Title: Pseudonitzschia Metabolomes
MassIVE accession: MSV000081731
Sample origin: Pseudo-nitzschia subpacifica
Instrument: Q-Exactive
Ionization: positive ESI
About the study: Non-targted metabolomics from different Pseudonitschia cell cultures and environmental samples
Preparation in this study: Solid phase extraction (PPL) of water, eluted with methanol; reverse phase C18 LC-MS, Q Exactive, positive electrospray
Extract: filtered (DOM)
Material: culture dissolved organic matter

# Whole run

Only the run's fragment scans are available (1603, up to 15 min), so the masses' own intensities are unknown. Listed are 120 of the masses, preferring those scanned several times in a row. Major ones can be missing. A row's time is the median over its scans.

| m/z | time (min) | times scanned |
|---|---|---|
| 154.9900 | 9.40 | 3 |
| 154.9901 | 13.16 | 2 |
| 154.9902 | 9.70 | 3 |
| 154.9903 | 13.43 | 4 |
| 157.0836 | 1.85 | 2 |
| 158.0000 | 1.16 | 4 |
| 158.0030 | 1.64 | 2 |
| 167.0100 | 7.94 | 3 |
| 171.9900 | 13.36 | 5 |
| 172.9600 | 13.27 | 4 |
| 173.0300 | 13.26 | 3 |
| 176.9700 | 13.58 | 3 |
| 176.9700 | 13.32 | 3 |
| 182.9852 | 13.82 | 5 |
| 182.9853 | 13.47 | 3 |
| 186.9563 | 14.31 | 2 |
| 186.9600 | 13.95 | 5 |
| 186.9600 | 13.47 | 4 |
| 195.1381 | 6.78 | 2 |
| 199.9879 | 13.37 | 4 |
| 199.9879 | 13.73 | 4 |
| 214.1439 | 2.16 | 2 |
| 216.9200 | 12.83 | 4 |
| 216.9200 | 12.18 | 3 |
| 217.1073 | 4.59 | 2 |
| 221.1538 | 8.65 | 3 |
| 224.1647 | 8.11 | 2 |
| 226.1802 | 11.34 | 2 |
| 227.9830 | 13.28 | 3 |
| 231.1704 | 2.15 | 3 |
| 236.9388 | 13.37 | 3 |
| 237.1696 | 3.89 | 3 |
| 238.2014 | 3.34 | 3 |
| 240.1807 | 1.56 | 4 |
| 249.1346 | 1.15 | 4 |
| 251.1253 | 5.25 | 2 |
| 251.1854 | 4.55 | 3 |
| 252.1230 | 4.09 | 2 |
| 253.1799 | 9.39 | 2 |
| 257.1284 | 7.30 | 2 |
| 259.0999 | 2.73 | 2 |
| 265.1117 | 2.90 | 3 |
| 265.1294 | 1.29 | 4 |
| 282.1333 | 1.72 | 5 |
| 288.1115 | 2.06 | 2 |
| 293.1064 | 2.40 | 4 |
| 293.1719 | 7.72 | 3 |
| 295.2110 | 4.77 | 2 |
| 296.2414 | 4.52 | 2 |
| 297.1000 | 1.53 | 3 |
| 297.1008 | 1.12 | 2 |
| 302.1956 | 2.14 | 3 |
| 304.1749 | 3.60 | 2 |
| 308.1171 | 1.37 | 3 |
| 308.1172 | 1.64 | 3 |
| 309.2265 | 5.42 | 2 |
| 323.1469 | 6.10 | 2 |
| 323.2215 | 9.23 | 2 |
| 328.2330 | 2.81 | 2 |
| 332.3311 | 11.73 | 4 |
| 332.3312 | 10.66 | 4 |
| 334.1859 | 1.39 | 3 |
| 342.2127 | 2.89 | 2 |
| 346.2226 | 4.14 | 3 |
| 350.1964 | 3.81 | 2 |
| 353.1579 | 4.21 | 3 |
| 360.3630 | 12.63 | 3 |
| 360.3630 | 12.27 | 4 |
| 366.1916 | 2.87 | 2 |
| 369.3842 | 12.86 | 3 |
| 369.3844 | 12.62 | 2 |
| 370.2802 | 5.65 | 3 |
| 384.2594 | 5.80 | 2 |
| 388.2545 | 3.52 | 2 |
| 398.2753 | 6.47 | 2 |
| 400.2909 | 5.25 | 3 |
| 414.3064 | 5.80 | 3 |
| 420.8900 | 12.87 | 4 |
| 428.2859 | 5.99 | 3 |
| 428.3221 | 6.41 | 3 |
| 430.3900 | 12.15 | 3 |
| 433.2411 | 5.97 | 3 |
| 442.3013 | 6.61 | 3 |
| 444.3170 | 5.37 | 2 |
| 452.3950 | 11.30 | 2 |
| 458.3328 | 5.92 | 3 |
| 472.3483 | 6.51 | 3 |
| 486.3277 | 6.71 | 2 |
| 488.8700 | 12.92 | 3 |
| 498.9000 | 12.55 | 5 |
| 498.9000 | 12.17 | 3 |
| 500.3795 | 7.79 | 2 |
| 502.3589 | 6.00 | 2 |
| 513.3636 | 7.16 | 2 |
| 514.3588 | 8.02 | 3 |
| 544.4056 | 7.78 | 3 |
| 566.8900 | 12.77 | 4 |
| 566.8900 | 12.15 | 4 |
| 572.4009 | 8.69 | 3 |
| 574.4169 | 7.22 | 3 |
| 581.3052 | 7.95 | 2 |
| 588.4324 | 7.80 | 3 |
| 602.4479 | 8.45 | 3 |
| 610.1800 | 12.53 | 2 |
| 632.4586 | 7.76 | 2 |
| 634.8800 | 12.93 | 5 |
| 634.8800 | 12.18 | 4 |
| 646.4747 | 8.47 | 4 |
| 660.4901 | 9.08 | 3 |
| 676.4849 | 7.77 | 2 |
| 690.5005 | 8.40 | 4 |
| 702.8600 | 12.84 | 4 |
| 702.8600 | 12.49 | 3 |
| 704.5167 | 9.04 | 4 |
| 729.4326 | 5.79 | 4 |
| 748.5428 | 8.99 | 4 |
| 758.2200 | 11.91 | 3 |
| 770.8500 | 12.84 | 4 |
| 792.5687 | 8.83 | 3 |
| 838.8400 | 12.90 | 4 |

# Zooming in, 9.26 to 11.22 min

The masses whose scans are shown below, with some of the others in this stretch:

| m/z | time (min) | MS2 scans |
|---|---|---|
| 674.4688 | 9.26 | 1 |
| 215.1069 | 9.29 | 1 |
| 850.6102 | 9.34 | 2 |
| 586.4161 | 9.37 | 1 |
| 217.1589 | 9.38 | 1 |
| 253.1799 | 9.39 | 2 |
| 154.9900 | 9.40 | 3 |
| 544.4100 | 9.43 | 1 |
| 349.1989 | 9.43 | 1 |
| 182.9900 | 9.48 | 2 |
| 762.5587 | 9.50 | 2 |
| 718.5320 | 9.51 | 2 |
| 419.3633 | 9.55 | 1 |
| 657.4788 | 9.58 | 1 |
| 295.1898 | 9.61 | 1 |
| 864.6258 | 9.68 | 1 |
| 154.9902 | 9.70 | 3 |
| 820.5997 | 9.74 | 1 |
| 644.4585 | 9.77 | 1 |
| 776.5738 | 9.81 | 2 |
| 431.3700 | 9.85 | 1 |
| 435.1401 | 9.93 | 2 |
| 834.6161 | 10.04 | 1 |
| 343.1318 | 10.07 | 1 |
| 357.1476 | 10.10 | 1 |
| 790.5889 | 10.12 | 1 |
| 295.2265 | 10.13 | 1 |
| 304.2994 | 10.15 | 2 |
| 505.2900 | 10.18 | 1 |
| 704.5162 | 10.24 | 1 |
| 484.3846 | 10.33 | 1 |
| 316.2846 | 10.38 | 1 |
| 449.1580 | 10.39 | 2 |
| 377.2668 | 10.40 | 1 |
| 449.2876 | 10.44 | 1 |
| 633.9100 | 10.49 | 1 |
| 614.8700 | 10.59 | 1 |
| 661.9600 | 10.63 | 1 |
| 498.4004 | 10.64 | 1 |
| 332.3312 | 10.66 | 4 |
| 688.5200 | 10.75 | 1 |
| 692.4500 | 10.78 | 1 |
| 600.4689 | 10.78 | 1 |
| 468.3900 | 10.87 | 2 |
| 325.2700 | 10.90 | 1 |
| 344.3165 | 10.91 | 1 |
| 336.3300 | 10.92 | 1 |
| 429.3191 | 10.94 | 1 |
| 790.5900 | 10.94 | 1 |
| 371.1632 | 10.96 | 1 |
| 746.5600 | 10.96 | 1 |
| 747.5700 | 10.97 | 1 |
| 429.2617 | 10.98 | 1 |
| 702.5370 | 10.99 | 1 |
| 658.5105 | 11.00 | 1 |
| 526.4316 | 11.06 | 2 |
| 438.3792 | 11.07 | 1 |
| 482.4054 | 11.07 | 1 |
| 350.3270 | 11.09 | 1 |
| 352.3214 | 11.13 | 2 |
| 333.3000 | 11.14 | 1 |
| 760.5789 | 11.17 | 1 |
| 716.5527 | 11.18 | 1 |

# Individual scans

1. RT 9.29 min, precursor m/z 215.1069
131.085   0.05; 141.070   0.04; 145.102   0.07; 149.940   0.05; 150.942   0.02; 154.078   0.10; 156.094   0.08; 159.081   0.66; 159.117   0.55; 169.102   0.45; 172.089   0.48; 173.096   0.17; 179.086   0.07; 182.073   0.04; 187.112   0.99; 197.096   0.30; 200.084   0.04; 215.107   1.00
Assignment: The ion is C14H15O2+. (p = 1.00).
Fragment ions: 215.107 precursor; 197.096 C14H13O+ (H2O lost); 187.112 C13H15O+ (CO lost); 179.086 C14H11+ (2 H2O lost); 173.096 C12H13O+ (C2H2O lost); 172.089 C12H12O+•; 169.102 C13H13+ (CH2O2 lost); 159.117 C12H15+ (C2O2 lost); 159.081 C11H11O+ (C3H4O lost); 145.102 C11H13+ (C3H2O2 lost); 131.085 C10H11+ (C4H4O2 lost)

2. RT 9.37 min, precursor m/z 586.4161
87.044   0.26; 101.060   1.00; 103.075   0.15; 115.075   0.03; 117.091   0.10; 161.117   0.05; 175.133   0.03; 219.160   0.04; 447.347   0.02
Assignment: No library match. No formula scored well. Low-mass fragments fit 161.117 C8H17O3+, 117.091 C6H13O2+, 103.075 C5H11O2+, 101.060 C5H9O2+, 87.044 C4H7O2+.

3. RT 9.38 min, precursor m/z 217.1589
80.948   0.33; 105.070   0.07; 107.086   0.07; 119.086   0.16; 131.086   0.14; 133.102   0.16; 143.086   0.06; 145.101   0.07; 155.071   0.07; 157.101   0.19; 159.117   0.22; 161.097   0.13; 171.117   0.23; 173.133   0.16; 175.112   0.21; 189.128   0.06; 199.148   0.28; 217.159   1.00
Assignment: The ion is C15H21O+. (p = 1.00).
Fragment ions: 217.159 precursor; 199.148 C15H19+ (H2O lost); 189.128 C13H17O+ (C2H4 lost); 175.112 C12H15O+ (C3H6 lost); 173.133 C13H17+ (C2H4O lost); 171.117 C13H15+ (C2H6O lost); 161.097 C11H13O+ (C4H8 lost); 159.117 C12H15+ (C3H6O lost); 157.101 C12H13+ (C3H8O lost); 145.101 C11H13+ (C4H8O lost); 143.086 C11H11+ (C4H10O lost); 133.102 C10H13+ (C5H8O lost); 131.086 C10H11+ (C5H10O lost); 119.086 C9H11+ (C6H10O lost); 107.086 C8H11+; 105.070 C8H9+

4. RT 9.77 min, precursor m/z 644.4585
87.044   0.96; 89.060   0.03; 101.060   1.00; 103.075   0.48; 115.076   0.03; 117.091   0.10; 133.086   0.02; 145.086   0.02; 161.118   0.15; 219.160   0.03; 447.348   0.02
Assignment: Tentative composition C31H66NO12+. This spectrum alone may not be enough to confirm it. (p = 0.69).
Fragment ions: 161.118 C8H17O3+; 117.091 C6H13O2+; 103.075 C5H11O2+; 101.060 C5H9O2+; 87.044 C4H7O2+

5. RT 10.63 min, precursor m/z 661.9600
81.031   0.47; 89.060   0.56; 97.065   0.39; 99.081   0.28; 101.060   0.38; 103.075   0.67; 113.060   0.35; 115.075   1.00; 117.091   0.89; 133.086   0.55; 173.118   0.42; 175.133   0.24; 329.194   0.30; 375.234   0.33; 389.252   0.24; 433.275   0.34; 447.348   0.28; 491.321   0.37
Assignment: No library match. No formula scored well. Low-mass fragments fit 173.118 C9H17O3+, 133.086 C6H13O3+, 117.091 C6H13O2+, 115.075 C6H11O2+, 113.060 C6H9O2+, 103.075 C5H11O2+, 101.060 C5H9O2+, 99.081 C6H11O+, 97.065 C6H9O+, 89.060 C4H9O2+. Often a marker: 133.086 (polyethylene glycol unit), 89.060 (polyethylene glycol unit); isomers are possible.

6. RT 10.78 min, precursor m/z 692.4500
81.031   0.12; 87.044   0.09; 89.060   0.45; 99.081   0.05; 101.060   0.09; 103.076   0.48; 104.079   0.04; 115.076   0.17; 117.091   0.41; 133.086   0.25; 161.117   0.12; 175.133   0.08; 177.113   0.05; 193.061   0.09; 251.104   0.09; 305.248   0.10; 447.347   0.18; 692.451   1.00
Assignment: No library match. Formula candidates: C35H67NO10P+, score 0.69; C37H62N3O9+, score 0.09. Assuming C35H67NO10P+: fragments: 447.347 C28H47O4+, 305.248 C20H33O2+, 251.104 C10H20O5P+, 175.133 C9H19O3+, 161.117 C8H17O3+, 117.091 C6H13O2+, 115.076 C6H11O2+, 103.076 C5H11O2+, 101.060 C5H9O2+, 99.081 C6H11O+, 87.044 C4H7O2+.

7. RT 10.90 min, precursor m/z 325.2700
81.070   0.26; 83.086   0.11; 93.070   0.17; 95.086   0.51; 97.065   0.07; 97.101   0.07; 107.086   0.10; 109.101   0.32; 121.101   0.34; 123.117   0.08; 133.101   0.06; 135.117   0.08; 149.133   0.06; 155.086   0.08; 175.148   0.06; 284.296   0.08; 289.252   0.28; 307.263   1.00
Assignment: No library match. No formula scored well. Low-mass fragments fit 123.117 C9H15+, 121.101 C9H13+, 109.101 C8H13+, 107.086 C8H11+, 97.101 C7H13+, 97.065 C6H9O+, 95.086 C7H11+, 93.070 C7H9+, 83.086 C6H11+, 81.070 C6H9+.

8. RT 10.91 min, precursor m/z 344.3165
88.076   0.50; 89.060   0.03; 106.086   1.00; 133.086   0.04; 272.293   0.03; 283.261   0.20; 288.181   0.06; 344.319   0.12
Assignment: Likely N,N-bis(2-hydroxyethyl)hexadecanamide, CCCCCCCCCCCCCCCC(=O)N(CCO)CCO or a close isomer (C20H41NO3, [M+H]+). (p = 0.77). Class: Fatty Acyls.
Fragment ions: 344.319 precursor; 106.086 C4H12NO2+; 88.076 C4H10NO+

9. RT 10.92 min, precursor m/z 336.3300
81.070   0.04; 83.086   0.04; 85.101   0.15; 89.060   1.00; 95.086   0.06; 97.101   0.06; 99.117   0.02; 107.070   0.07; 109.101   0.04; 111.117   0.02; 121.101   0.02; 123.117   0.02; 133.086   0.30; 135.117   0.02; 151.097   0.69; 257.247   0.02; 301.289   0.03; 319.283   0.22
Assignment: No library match. No formula scored well. Low-mass fragments fit 133.086 C6H13O3+, 107.070 C4H11O3+, 97.101 C7H13+, 95.086 C7H11+, 89.060 C4H9O2+, 85.101 C6H13+. Often a marker: 133.086 (polyethylene glycol unit), 89.060 (polyethylene glycol unit); isomers are possible.

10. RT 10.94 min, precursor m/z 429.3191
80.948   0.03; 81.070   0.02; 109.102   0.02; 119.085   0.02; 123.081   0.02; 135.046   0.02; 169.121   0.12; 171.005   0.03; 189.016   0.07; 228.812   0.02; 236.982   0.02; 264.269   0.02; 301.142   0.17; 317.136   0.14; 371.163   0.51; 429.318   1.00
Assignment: The ion is C22H46NaO6+. This ion alone may not settle the call.

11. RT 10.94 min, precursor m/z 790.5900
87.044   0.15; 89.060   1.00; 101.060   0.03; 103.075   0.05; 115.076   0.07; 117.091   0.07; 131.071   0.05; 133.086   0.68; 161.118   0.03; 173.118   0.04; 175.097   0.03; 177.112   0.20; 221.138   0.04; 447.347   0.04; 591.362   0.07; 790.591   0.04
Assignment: Ion C39H84NO14+, likely [M+NH4]+ of C39H80O14; structure open. (p = 0.75). Class: Organooxygen compounds.
Fragment ions: 790.591 precursor; 591.362 C26H55O14+; 177.112 C8H17O4+; 133.086 C6H13O3+; 131.071 C6H11O3+; 117.091 C6H13O2+; 115.076 C6H11O2+; 103.075 C5H11O2+; 89.060 C4H9O2+; 87.044 C4H7O2+

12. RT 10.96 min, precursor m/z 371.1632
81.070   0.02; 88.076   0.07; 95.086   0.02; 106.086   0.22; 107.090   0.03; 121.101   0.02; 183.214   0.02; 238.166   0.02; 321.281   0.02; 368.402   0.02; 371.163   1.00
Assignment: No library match. Formula candidates: C17H27N2O5S+, score 0.32. Low-mass fragments fit 121.101 C9H13+, 106.086 C4H12NO2+, 95.086 C7H11+, 88.076 C4H10NO+, 81.070 C6H9+.

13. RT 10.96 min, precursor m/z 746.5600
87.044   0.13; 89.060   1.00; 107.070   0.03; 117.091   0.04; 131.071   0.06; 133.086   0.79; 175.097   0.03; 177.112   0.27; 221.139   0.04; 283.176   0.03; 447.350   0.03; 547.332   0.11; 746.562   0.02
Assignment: Tentative composition C37H80NO13+. (p = 0.66). Class: Organooxygen compounds.
Possible structures for C37H76O13 [M+NH4]+ (probability): CCCCCCCCCCCCCOCCOCCOCCOCCOCCOCCOCCOCCOCCOCCOCCOCCO (0.16); CCCCCCCCCCCC(C)OCCOCCOCCOCCOCCOCCOCCOCCOCCOCCOCCOCCO (in silico) (0.06); not listed (0.78)
Fragment ions: 746.562 precursor; 547.332 C24H51O13+; 177.112 C8H17O4+; 133.086 C6H13O3+; 131.071 C6H11O3+; 89.060 C4H9O2+; 87.044 C4H7O2+

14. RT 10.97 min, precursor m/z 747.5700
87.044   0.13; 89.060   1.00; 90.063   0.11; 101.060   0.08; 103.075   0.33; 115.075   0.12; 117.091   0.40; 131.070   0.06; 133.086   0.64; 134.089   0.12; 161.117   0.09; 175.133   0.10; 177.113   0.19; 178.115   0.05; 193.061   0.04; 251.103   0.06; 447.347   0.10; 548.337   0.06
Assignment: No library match. No formula scored well. Low-mass fragments fit 161.117 C8H17O3+, 133.086 C6H13O3+, 131.070 C6H11O3+, 117.091 C6H13O2+, 115.075 C6H11O2+, 103.075 C5H11O2+, 101.060 C5H9O2+, 89.060 C4H9O2+, 87.044 C4H7O2+. Often a marker: 133.086 (polyethylene glycol unit), 89.060 (polyethylene glycol unit); isomers are possible.

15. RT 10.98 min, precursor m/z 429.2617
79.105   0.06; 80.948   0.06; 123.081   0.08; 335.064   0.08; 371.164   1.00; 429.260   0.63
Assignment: Tentative composition C24H38NaO5+. This scan alone may not settle the call.

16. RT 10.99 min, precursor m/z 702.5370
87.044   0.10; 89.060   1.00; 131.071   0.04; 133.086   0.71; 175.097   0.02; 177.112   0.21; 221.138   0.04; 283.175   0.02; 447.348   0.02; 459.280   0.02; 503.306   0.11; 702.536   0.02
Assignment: Ion C35H76NO12+, likely [M+NH4]+ of C35H72O12; structure open. (p = 0.86). Class: Organooxygen compounds.
Possible structures for C35H72O12 [M+NH4]+ (probability): CCCCCCCCCCCCCOCCOCCOCCOCCOCCOCCOCCOCCOCCOCCOCCO (0.46); CC(C)CCCCCCCCCCOCCOCCOCCOCCOCCOCCOCCOCCOCCOCCOCCO (0.04); not listed (0.50)
Fragment ions: 702.536 precursor; 503.306 C22H47O12+; 177.112 C8H17O4+; 133.086 C6H13O3+; 89.060 C4H9O2+; 87.044 C4H7O2+

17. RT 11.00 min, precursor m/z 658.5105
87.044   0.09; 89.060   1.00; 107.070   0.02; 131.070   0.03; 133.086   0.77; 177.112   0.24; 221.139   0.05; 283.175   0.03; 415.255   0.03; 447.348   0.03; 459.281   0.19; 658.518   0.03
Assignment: Ion C33H72NO11+, likely [M+NH4]+ of C33H68O11; structure open. (p = 0.78). Class: Organooxygen compounds.
Possible structures for C33H68O11 [M+NH4]+ (probability): C13-Alcohol-10-ethoxylate, CCCCCCCCCCCCCOCCOCCOCCOCCOCCOCCOCCOCCOCCOCCO (0.23); CCCCCCCCCCCC(C)OCCOCCOCCOCCOCCOCCOCCOCCOCCOCCO (0.20); CC(C)CCCCCCCCCCOCCOCCOCCOCCOCCOCCOCCOCCOCCOCCO (0.05); not listed (0.52)
Fragment ions: 658.518 precursor; 459.281 C20H43O11+; 221.139 C10H21O5+; 177.112 C8H17O4+; 133.086 C6H13O3+; 89.060 C4H9O2+; 87.044 C4H7O2+

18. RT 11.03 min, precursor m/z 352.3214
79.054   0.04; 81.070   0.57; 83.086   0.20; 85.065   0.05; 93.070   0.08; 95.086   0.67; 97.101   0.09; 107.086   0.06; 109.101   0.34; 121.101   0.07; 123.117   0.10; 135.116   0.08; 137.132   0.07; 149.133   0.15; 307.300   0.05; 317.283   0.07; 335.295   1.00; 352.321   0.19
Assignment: A weak lead: FA 22:3, C22H38O2, [M+NH4]+. (p = 0.54).
Fragment ions: 352.321 precursor; 335.295 C22H39O2+ (NH3 lost); 307.300 C21H39O+ (CH3NO lost); 149.133 C11H17+; 137.132 C10H17+; 135.116 C10H15+; 123.117 C9H15+; 121.101 C9H13+; 109.101 C8H13+; 107.086 C8H11+; 97.101 C7H13+; 95.086 C7H11+; 93.070 C7H9+; 85.065 C5H9O+; 83.086 C6H11+; 81.070 C6H9+; 79.054 C6H7+

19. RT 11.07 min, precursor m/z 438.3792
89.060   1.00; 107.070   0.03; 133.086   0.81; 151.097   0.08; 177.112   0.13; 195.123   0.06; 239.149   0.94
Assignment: Ion C23H52NO6+, likely [M+NH4]+ of C23H48O6; structure open. (p = 0.90). Class: Organooxygen compounds.
Possible structures for C23H48O6 [M+NH4]+ (probability): 2-[2-[2-[2-(2-tridecoxyethoxy)ethoxy]ethoxy]ethoxy]ethanol, CCCCCCCCCCCCCOCCOCCOCCOCCOCCO (0.20); CCCCCCCCCCCC(C)OCCOCCOCCOCCOCCO (in silico) (0.11); not listed (0.69)
Fragment ions: 239.149 C10H23O6+; 195.123 C8H19O5+; 151.097 C6H15O4+

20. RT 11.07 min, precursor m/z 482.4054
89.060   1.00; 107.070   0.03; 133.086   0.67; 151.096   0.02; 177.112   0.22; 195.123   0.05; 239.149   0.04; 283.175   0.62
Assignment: Ion C25H56NO7+, likely [M+NH4]+ of C25H52O7; structure open. (p = 0.89). Class: Organooxygen compounds.
Possible structures for C25H52O7 [M+NH4]+ (probability): CCCCCCCCCCCCCOCCOCCOCCOCCOCCOCCO (0.27); CCCCCCCCCCCC(C)OCCOCCOCCOCCOCCOCCO (in silico) (0.08); not listed (0.65)
Fragment ions: 283.175 C12H27O7+; 239.149 C10H23O6+; 195.123 C8H19O5+

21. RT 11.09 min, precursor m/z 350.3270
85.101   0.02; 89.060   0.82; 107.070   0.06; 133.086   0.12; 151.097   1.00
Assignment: Tentatively 2-[2-(2-tridecoxyethoxy)ethoxy]ethanol, CCCCCCCCCCCCCOCCOCCOCCO or a related isomer (C19H40O4, [M+NH4]+). (p = 0.50). Class: Organooxygen compounds.
Fragment ions: 151.097 C6H15O4+; 107.070 C4H11O3+

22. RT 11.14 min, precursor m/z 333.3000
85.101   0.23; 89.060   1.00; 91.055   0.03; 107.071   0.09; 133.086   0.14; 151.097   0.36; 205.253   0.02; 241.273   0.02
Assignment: Elutes with scan 21, and the two masses fit one molecule, C19H40O4, as [M+NH4]+ there and [M+H]+ here. Tentatively 2-[2-(2-tridecoxyethoxy)ethoxy]ethanol, CCCCCCCCCCCCCOCCOCCOCCO or a related isomer (C19H40O4, [M+H]+). (p = 0.62). Class: Organooxygen compounds.
Fragment ions: 151.097 C6H15O4+; 107.071 C4H11O3+; 85.101 C6H13+

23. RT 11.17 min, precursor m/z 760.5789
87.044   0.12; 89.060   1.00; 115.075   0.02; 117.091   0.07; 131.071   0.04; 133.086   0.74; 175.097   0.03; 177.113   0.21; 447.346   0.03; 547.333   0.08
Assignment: Tentatively CCCCCCCCCCCCCCOCCOCCOCCOCCOCCOCCOCCOCCOCCOCCOCCOCCO or a related isomer (C38H78O13, [M+NH4]+). (p = 0.64). Class: Organooxygen compounds.
Fragment ions: 547.333 C24H51O13+; 177.113 C8H17O4+; 133.086 C6H13O3+; 117.091 C6H13O2+; 89.060 C4H9O2+; 87.044 C4H7O2+

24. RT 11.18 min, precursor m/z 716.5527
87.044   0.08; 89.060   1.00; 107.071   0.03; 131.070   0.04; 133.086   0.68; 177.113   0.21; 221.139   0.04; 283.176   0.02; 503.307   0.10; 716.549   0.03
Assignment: Ion C36H78NO12+, likely [M+NH4]+ of C36H74O12; structure open. (p = 0.77). Class: Organooxygen compounds.
Possible structures for C36H74O12 [M+NH4]+ (probability): CCCCCCCCCCCCCCOCCOCCOCCOCCOCCOCCOCCOCCOCCOCCOCCO (0.46); not listed (0.54)
Fragment ions: 716.549 precursor; 503.307 C22H47O12+; 221.139 C10H21O5+; 177.113 C8H17O4+; 133.086 C6H13O3+; 89.060 C4H9O2+; 87.044 C4H7O2+

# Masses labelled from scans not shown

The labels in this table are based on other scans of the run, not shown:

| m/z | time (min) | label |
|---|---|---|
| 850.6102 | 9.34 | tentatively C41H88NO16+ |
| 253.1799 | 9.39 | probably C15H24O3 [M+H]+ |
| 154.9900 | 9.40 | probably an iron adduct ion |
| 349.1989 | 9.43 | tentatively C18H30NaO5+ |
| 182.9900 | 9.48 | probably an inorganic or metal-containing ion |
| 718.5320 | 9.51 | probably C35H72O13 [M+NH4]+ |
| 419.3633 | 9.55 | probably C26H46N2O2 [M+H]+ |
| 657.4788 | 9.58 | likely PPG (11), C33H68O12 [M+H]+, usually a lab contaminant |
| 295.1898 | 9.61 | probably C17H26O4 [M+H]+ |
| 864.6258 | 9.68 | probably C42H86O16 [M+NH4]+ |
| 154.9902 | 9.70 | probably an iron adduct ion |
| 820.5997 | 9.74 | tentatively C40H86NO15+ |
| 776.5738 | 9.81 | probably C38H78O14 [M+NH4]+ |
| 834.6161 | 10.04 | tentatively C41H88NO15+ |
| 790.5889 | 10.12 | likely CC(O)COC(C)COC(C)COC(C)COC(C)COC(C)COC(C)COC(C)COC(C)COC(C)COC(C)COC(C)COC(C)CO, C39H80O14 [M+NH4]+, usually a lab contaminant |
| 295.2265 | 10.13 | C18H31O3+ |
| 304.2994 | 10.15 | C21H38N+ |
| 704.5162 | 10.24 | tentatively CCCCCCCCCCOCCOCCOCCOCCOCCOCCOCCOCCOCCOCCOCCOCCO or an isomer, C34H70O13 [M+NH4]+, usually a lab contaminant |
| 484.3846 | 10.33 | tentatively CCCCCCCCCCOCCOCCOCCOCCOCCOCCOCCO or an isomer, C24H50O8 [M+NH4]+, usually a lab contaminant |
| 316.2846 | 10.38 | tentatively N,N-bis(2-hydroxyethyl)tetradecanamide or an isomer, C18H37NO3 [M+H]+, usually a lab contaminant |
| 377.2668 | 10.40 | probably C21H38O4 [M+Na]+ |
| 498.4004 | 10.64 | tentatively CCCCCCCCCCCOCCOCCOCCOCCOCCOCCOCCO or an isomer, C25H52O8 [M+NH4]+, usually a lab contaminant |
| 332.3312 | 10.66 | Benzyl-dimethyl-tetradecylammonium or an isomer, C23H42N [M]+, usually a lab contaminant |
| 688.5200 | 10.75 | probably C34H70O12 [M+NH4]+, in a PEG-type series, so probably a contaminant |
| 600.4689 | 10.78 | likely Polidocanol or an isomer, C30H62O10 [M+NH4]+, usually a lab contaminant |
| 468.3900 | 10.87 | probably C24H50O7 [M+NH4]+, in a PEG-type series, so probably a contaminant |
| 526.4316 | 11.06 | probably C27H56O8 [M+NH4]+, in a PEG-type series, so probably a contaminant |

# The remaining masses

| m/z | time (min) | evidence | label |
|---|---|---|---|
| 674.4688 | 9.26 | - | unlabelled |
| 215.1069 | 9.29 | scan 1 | C14H15O2+ |
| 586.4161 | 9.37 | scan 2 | unlabelled |
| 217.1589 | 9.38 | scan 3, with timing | probably [M+H-2H2O]+ of the molecule that gives 253.1799 (C15H24O3) |
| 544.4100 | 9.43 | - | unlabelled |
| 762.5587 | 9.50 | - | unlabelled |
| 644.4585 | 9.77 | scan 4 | tentatively C31H66NO12+ |
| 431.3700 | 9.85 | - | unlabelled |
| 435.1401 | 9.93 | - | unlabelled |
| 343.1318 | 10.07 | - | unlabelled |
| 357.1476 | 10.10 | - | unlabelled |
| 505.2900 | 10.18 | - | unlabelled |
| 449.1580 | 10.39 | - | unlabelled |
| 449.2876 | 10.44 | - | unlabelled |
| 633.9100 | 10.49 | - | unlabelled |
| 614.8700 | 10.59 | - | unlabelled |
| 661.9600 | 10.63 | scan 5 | unlabelled |
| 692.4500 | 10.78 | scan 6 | unlabelled |
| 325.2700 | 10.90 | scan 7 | unlabelled |
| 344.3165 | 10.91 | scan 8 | likely N,N-bis(2-hydroxyethyl)hexadecanamide or an isomer, C20H41NO3 [M+H]+, usually a lab contaminant |
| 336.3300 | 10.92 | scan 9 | unlabelled |
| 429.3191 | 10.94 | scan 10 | probably C22H46NaO6+ |
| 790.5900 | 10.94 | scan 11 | probably C39H80O14 [M+NH4]+ |
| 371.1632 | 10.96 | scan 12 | unlabelled |
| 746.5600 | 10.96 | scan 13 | tentatively C37H80NO13+ |
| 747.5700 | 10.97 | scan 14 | unlabelled |
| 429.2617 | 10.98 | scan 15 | tentatively C24H38NaO5+ |
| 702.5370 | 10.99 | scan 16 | probably C35H72O12 [M+NH4]+ |
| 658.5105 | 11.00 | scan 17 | probably C33H68O11 [M+NH4]+ |
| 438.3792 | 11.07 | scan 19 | probably C23H48O6 [M+NH4]+, in a PEG-type series, so probably a contaminant |
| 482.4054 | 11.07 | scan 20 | probably C25H52O7 [M+NH4]+, in a PEG-type series, so probably a contaminant |
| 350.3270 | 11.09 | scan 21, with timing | probably [M+NH4]+ of the molecule that gives 333.3000 (tentatively 2-[2-(2-tridecoxyethoxy)ethoxy]ethanol or an isomer), usually a lab contaminant |
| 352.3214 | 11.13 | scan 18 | tentatively FA 22:3, C22H38O2 [M+NH4]+ |
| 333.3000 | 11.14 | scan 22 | tentatively 2-[2-(2-tridecoxyethoxy)ethoxy]ethanol or an isomer, C19H40O4 [M+H]+, usually a lab contaminant |
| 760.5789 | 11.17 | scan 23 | tentatively CCCCCCCCCCCCCCOCCOCCOCCOCCOCCOCCOCCOCCOCCOCCOCCOCCO or an isomer, C38H78O13 [M+NH4]+, usually a lab contaminant |
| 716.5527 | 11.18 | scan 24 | probably C36H74O12 [M+NH4]+, in a PEG-type series, so probably a contaminant |

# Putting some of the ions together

- At 9.39 min, 2 masses probably come from one molecule, C15H24O3: 253.1799 [M+H]+ and 217.1589 [M+H-2H2O]+.
- At 11.14 min, 2 masses probably come from one molecule, tentatively 2-[2-(2-tridecoxyethoxy)ethoxy]ethanol or an isomer (C19H40O4), usually a lab contaminant: 333.3000 [M+H]+ and 350.3270 [M+NH4]+.